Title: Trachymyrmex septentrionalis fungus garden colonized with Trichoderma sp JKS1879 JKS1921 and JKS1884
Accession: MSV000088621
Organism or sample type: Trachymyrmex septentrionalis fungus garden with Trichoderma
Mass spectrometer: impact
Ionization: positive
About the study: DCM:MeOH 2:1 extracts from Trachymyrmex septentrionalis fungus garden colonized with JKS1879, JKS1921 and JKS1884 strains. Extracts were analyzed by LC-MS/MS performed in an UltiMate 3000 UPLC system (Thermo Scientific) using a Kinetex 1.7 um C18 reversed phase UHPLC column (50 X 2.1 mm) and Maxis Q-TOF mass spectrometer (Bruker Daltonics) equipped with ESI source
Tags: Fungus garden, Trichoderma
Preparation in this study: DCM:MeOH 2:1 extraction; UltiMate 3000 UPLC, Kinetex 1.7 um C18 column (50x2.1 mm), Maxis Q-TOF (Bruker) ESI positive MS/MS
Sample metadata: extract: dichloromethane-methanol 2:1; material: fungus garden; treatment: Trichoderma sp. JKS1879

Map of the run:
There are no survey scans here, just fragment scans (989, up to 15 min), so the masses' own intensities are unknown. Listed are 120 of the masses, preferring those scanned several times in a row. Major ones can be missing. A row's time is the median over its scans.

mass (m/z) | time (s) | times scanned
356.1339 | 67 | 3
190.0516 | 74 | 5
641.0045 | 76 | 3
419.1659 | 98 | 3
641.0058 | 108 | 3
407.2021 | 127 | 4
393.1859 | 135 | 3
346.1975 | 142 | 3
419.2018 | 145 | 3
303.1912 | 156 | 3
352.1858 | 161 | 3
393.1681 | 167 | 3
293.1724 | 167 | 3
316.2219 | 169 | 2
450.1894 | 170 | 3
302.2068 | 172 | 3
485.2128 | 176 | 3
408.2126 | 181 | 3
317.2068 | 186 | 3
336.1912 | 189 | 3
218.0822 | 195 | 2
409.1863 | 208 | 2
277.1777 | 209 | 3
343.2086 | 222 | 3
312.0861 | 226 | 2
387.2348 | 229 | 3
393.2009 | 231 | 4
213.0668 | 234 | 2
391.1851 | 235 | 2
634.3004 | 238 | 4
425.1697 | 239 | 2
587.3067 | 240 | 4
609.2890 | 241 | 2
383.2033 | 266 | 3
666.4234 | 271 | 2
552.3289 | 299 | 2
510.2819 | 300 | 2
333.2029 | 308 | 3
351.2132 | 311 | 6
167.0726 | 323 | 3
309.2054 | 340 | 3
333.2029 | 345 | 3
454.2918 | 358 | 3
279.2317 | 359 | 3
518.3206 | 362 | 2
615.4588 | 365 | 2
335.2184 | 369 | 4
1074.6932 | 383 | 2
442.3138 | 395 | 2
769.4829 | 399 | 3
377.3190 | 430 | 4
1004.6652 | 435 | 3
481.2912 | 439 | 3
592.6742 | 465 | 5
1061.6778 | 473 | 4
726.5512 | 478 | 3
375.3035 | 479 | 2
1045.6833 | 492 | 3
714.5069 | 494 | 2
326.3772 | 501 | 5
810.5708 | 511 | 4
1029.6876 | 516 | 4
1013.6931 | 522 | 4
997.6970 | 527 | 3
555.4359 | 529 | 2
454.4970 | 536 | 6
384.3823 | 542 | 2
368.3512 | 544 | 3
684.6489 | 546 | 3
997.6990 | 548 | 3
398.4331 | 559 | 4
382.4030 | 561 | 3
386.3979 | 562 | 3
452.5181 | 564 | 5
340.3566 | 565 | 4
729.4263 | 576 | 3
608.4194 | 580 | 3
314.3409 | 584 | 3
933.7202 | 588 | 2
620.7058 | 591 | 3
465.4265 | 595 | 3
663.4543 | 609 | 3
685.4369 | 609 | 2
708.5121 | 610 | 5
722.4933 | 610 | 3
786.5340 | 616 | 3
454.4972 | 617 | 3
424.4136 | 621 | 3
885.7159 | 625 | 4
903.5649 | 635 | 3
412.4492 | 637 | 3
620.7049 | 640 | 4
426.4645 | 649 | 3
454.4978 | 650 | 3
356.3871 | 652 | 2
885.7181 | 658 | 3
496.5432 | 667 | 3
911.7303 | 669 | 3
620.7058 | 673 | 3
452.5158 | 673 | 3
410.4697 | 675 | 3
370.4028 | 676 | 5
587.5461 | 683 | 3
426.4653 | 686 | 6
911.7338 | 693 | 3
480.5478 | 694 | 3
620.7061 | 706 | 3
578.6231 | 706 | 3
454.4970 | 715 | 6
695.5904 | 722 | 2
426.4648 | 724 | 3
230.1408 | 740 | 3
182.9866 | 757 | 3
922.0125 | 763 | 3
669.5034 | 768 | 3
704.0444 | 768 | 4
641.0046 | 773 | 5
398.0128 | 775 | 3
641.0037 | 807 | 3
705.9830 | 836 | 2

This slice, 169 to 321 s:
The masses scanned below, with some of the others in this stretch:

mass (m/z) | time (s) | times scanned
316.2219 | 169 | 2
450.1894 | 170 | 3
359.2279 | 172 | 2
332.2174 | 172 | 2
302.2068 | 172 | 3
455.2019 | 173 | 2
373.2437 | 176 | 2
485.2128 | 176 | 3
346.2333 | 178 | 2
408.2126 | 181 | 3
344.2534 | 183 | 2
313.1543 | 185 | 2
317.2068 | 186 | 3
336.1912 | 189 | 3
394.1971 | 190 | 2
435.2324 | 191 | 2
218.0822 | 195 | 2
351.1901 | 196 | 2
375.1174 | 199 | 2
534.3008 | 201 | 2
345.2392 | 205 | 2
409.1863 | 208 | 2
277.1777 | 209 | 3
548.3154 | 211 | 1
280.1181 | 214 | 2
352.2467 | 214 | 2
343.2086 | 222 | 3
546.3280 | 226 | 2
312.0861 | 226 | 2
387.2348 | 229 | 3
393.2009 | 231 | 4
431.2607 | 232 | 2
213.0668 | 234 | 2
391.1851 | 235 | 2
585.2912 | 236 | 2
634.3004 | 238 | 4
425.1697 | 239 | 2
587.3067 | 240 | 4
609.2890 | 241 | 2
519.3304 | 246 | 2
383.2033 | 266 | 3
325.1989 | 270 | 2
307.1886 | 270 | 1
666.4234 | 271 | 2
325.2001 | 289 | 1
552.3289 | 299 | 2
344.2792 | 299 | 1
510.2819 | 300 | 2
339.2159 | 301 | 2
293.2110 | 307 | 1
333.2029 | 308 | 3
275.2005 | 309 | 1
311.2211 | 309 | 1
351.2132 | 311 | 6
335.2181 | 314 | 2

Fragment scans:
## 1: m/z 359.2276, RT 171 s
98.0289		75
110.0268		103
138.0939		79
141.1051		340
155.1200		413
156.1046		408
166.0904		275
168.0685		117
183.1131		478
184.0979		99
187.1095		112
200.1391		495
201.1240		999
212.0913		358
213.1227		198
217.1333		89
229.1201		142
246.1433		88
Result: C16H31N4O5+; most likely C16H30N4O5 as [M+H]+. No structure assigned.
Annotated peaks:
m/z 155.1200 C8H15N2O+
m/z 168.0685 C11H8N2+•
m/z 183.1131 C9H15N2O2+ (loss of C7H16N2O3)
m/z 184.0979 C9H14NO3+ (loss of C7H17N3O2)
m/z 187.1095 C8H15N2O3+ (loss of C8H16N2O2)
m/z 200.1391 C9H18N3O2+ (loss of C7H13NO3)
m/z 201.1240 C9H17N2O3+ (loss of C7H14N2O2)
m/z 217.1333 C13H17N2O+
m/z 229.1201 C10H17N2O4+ (loss of C6H14N2O)

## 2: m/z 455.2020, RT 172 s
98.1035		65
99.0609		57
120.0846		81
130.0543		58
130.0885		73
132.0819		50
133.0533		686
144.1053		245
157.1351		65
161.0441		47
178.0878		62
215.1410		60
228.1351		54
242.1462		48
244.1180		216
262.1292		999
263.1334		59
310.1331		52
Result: Fragments with one fitting formula: 157.1351 C8H17N2O+, 132.0819 C9H10N+.

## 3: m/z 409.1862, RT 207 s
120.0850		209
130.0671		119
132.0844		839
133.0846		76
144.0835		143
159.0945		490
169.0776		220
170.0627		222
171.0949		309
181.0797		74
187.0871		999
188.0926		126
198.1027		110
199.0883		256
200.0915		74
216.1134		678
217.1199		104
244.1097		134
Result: Composition C22H25N4O4+; not identified further. Class: Carboxylic acids and derivatives.
Annotated peaks:
m/z 130.0671 C9H8N+
m/z 169.0776 C11H9N2+
m/z 187.0871 C11H11N2O+
m/z 198.1027 C12H12N3+
m/z 199.0883 C12H11N2O+
m/z 216.1134 C12H14N3O+ (loss of C10H11NO3)
m/z 217.1199 C9H17N2O4+ (loss of C13H8N2)
m/z 244.1097 C13H14N3O2+ (loss of C9H11NO2)

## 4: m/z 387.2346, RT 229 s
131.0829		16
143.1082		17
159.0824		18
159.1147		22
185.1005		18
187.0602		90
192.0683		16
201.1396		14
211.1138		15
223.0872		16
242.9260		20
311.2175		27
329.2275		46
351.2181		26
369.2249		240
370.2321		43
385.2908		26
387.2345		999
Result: Best ion formula, uncertain: C18H36NaO7+.
Possible structures for C18H36O7 [M+Na]+ (probability):
20% [(2R,3R,4R,5S)-2,3,4,5,6-pentahydroxyhexyl] dodecanoate, CCCCCCCCCCCC(=O)OCC(O)C(O)C(O)C(O)CO
80% none of these
Annotated peaks:
m/z 143.1082 C8H15O2+
m/z 159.0824 C11H11O+
m/z 369.2249 C18H34NaO6+ (loss of H2O)
m/z 387.2345 C18H36NaO7+ (precursor)

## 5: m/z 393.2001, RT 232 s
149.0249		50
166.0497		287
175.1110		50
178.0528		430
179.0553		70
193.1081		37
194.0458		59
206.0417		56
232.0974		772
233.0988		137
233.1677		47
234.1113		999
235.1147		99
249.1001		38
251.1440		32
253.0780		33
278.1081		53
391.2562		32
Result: C20H29N2O6+; most likely C20H28N2O6 as [M+H]+. No structure assigned. This scan alone may not settle the call.
Annotated peaks:
m/z 149.0249 C8H5O3+
m/z 166.0497 C8H8NO3+
m/z 194.0458 C9H8NO4+ (loss of C11H21NO2)
m/z 232.0974 C13H14NO3+ (loss of C7H15NO3)
m/z 233.1677 C14H21N2O+ (loss of C6H8O5)

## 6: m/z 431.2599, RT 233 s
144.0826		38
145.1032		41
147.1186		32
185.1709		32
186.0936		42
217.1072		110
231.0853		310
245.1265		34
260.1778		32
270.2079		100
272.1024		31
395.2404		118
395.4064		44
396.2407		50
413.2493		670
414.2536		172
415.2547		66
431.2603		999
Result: Precursor loses 2 H2O to 395.2404. Fragments with one fitting formula: 145.1032 C11H13+, 144.0826 C10H10N+.

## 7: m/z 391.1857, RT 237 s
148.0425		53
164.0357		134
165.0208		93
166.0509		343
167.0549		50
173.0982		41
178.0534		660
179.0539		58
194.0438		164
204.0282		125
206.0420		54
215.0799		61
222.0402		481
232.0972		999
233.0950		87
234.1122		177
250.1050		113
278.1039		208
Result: Best ion formula, uncertain: C20H27N2O6+.
Annotated peaks:
m/z 164.0357 C8H6NO3+
m/z 166.0509 C8H8NO3+
m/z 173.0982 C12H13O+
m/z 222.0402 C10H8NO5+ (loss of C10H19NO)
m/z 232.0972 C13H14NO3+ (loss of C7H13NO3)
m/z 233.0950 C12H13N2O3+ (loss of C8H14O3)
m/z 234.1122 C13H16NO3+ (loss of C7H11NO3)
m/z 278.1039 C14H16NO5+ (loss of C6H11NO)

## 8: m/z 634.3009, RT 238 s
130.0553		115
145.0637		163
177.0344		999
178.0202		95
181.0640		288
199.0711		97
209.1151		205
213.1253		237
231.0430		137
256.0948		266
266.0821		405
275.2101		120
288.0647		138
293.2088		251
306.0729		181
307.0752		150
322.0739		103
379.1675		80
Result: Best ion formula, uncertain: C28H48N3O11S+.
Annotated peaks:
m/z 145.0637 C8H7N3+•
m/z 181.0640 C5H13N2O3S+
m/z 199.0711 C8H11N2O4+
m/z 209.1151 C7H17N2O5+
m/z 213.1253 C10H17N2O3+
m/z 256.0948 C10H14N3O5+
m/z 293.2088 C13H29N2O5+

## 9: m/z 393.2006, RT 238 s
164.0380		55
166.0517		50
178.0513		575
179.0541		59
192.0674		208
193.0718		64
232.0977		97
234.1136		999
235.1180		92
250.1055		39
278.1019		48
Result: Best ion formula, uncertain: C20H29N2O6+.
Annotated peaks:
m/z 166.0517 C8H8NO3+
m/z 178.0513 C9H8NO3+
m/z 192.0674 C10H10NO3+
m/z 232.0977 C13H14NO3+ (loss of C7H15NO3)
m/z 234.1136 C13H16NO3+ (loss of C7H13NO3)
m/z 278.1019 C14H16NO5+ (loss of C6H13NO)

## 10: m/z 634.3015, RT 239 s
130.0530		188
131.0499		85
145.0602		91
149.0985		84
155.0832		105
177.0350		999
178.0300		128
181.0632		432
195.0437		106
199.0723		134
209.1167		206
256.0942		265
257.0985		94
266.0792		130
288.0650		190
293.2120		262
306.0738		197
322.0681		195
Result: Best ion formula, uncertain: C28H48N3O11S+.
Annotated peaks:
m/z 130.0530 C8H6N2+•
m/z 131.0499 C9H7O+
m/z 155.0832 C7H11N2O2+
m/z 181.0632 C11H7N3+•
m/z 199.0723 C8H11N2O4+
m/z 256.0942 C10H14N3O5+
m/z 266.0792 C11H12N3O5+
m/z 293.2120 C18H29O3+
m/z 306.0738 C13H12N3O6+

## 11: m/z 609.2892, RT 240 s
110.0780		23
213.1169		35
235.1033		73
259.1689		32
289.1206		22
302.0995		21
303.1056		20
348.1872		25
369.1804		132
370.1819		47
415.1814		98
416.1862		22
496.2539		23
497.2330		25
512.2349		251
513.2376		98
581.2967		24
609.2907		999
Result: C30H42N4NaO8+; most likely C30H42N4O8 as [M+Na]+. No structure assigned.
Annotated peaks:
m/z 213.1169 C14H15NO+•
m/z 497.2330 C27H33N2O7+ (loss of C3H9N2NaO)
m/z 581.2967 C29H42N4NaO7+ (loss of CO)
m/z 609.2907 C30H42N4NaO8+ (precursor)

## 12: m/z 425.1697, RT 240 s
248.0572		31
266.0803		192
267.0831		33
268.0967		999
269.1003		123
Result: Best ion formula, uncertain: C23H25N2O6+.
Annotated peaks:
m/z 266.0803 C13H14O6+•
m/z 268.0967 C16H14NO3+ (loss of C7H11NO3)

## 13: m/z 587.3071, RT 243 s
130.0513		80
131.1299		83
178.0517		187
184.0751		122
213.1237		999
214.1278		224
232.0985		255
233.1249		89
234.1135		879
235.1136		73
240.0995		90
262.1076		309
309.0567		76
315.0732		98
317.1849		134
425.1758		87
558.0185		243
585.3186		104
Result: Comes out with scan 11, and the two masses fit one molecule, C30H42N4O8, as [M+Na]+ there and [M+H]+ here. So this ion is probably C30H43N4O8+.
Annotated peaks:
m/z 130.0513 C5H8NO3+
m/z 131.1299 C5H15N4+
m/z 178.0517 C9H8NO3+
m/z 213.1237 C10H17N2O3+
m/z 232.0985 C13H14NO3+
m/z 233.1249 C8H17N4O4+
m/z 234.1135 C13H16NO3+
m/z 235.1136 C17H15O+
m/z 240.0995 C10H14N3O4+
m/z 315.0732 C14H11N4O5+
m/z 317.1849 C13H25N4O5+

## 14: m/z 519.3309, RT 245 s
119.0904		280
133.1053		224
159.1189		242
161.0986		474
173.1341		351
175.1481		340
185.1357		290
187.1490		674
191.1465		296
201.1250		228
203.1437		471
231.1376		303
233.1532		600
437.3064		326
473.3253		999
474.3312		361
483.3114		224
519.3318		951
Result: C30H47O7+; most likely C30H46O7 as [M+H]+. No structure assigned. This scan alone may not settle the call.
Annotated peaks:
m/z 159.1189 C12H15+
m/z 173.1341 C13H17+
m/z 175.1481 C13H19+
m/z 187.1490 C14H19+
m/z 203.1437 C14H19O+
m/z 231.1376 C15H19O2+
m/z 233.1532 C15H21O2+
m/z 437.3064 C29H41O3+
m/z 473.3253 C29H45O5+ (loss of CH2O2)
m/z 483.3114 C30H43O5+ (loss of 2 H2O)
m/z 519.3318 C30H47O7+ (precursor)

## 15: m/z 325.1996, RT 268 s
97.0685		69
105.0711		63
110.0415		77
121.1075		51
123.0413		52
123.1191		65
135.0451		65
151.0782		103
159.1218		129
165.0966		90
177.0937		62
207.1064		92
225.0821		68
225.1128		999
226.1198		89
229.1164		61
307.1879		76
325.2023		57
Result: Best ion formula, uncertain: C16H30NaO5+. This scan alone may not settle the call. Some main peaks are unassigned, so the spectrum may be mixed.

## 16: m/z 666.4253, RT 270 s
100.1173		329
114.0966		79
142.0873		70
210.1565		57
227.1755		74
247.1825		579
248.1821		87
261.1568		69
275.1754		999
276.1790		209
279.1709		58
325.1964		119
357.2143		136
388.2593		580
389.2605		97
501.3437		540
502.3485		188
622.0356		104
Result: C37H56N5O6+; most likely C37H55N5O6 as [M+H]+. No structure assigned. Class: Carboxylic acids and derivatives.
Annotated peaks:
m/z 142.0873 C7H12NO2+
m/z 210.1565 C6H20N5O3+
m/z 247.1825 C15H23N2O+
m/z 261.1568 C10H21N4O4+
m/z 279.1709 C15H23N2O3+
m/z 325.1964 C25H25+
m/z 357.2143 C16H29N4O5+
m/z 501.3437 C28H45N4O4+ (loss of C9H11NO2)

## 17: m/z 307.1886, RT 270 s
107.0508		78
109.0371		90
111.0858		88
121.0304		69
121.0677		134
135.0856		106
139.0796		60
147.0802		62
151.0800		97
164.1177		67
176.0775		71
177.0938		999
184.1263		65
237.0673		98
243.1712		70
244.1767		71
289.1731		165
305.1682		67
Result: Best ion formula, uncertain: C18H27O4+. This scan alone may not settle the call. Some main peaks are unassigned, so the spectrum may be mixed.

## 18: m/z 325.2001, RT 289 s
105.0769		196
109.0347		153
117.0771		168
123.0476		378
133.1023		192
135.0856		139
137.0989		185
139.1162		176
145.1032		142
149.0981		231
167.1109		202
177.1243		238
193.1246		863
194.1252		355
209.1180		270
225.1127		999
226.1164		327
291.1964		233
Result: [M+H]+ of C18H28O5, probably CC(C)(C)c1ccc2c(c1)OCCOCCOCCOCCO2.

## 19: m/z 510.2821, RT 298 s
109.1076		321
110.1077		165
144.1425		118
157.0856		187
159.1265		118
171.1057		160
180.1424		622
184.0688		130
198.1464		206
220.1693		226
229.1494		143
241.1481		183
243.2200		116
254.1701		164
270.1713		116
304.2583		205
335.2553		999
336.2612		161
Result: No annotation.

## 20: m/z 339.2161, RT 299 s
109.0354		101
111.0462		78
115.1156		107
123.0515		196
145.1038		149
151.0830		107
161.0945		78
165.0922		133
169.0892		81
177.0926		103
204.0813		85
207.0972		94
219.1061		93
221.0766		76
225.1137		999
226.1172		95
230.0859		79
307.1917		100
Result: Best ion formula, uncertain: C19H31O5+.
Annotated peaks:
m/z 165.0922 C10H13O2+ (loss of C9H18O3)
m/z 177.0926 C11H13O2+ (loss of C8H18O3)
m/z 225.1137 C12H17O4+ (loss of C7H14O)
m/z 307.1917 C18H27O4+ (loss of CH4O)

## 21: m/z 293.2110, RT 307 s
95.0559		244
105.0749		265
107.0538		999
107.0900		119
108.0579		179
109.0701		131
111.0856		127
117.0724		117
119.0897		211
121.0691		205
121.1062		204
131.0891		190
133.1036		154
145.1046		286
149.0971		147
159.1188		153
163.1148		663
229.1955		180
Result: Composition C18H29O3+; not identified further. This scan alone may not settle the call. Some main peaks are unassigned, so the spectrum may be mixed.

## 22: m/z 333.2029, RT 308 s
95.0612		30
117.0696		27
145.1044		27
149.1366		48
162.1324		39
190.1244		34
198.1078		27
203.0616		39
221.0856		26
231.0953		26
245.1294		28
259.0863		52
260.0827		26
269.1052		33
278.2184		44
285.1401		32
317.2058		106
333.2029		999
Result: Composition C18H30NaO4+; not identified further. Another ion of the same compound would help confirm this.

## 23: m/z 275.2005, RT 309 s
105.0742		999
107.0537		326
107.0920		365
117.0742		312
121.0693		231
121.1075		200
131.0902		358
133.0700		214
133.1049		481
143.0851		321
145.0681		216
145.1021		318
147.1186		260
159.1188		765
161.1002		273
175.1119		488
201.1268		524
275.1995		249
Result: Best ion formula, uncertain: C18H27O2+. Another ion of the same compound would help confirm this. Some main peaks are unassigned, so the spectrum may be mixed.

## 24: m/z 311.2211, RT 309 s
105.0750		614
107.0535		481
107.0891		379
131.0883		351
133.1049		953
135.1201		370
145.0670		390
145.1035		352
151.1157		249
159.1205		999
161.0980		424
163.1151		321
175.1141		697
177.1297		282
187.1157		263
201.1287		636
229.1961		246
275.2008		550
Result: Best ion formula, uncertain: C18H31O4+. Another ion of the same compound would help confirm this. Some main peaks are unassigned, so the spectrum may be mixed.

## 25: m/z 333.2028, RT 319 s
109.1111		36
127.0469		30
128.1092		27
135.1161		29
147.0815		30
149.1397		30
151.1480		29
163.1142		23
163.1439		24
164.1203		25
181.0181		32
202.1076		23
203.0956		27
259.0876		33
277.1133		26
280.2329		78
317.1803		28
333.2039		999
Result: Fragments with one fitting formula: 163.1439 C7H19N2O2+, 149.1397 C5H17N4O+.

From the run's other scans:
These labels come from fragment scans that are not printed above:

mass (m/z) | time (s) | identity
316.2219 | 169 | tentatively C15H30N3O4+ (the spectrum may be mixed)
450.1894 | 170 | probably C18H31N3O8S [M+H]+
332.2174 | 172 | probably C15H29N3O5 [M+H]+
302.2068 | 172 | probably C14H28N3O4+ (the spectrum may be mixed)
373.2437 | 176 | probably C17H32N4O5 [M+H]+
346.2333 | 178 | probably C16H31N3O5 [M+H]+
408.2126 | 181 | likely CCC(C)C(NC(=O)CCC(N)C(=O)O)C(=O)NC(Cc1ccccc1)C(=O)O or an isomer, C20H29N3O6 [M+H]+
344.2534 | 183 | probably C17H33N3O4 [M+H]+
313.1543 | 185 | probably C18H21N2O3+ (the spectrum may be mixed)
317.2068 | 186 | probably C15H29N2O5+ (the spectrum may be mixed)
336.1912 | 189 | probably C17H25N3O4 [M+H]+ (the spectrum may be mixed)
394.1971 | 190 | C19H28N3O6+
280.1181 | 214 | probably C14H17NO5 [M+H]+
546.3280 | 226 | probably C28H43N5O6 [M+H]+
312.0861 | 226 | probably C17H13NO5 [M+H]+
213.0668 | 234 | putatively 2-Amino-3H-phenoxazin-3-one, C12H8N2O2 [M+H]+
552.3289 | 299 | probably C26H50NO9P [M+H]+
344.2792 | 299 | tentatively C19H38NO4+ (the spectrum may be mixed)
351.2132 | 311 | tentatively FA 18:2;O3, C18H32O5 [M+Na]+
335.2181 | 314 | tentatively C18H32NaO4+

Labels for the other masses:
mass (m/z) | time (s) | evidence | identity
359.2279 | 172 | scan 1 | probably C16H30N4O5 [M+H]+
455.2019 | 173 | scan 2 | unlabelled
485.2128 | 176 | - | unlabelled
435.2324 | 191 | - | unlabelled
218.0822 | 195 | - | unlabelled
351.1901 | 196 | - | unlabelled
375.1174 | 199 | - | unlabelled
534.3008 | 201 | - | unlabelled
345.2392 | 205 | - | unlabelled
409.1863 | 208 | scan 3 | C22H25N4O4+
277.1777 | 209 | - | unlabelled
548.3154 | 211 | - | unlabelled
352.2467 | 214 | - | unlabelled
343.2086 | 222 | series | probably an ethoxylated polymer, in a series with steps of C2H4O
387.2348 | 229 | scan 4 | tentatively C18H36NaO7+, in a PEG-type series, so probably a contaminant
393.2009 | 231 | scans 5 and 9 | probably C20H28N2O6 [M+H]+
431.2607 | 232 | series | probably an ethoxylated polymer, in a series with steps of C2H4O
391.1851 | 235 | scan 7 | tentatively C20H27N2O6+
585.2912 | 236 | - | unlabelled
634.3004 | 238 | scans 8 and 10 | tentatively C28H48N3O11S+
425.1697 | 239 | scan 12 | tentatively C23H25N2O6+
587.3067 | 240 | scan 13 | probably C30H42N4O8 [M+H]+
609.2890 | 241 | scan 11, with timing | probably [M+Na]+ of the molecule that gives 587.3067 (C30H42N4O8)
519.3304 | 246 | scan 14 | probably C30H46O7 [M+H]+
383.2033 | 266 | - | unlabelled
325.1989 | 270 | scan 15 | tentatively C16H30NaO5+ (the spectrum may be mixed)
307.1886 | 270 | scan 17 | tentatively C18H27O4+ (the spectrum may be mixed)
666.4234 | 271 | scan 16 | probably C37H55N5O6 [M+H]+
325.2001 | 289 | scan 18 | likely CC(C)(C)c1ccc2c(c1)OCCOCCOCCOCCO2, C18H28O5 [M+H]+, usually a lab contaminant
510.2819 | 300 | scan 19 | unlabelled
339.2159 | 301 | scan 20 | tentatively C19H31O5+
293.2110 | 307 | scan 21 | probably C18H29O3+ (the spectrum may be mixed)
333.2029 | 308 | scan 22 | probably C18H30NaO4+
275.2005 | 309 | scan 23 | tentatively C18H27O2+ (the spectrum may be mixed)
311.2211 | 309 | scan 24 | tentatively C18H31O4+ (the spectrum may be mixed)

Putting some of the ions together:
- At 240 s, 2 masses probably come from one molecule, C30H42N4O8: 587.3067 [M+H]+ and 609.2890 [M+Na]+.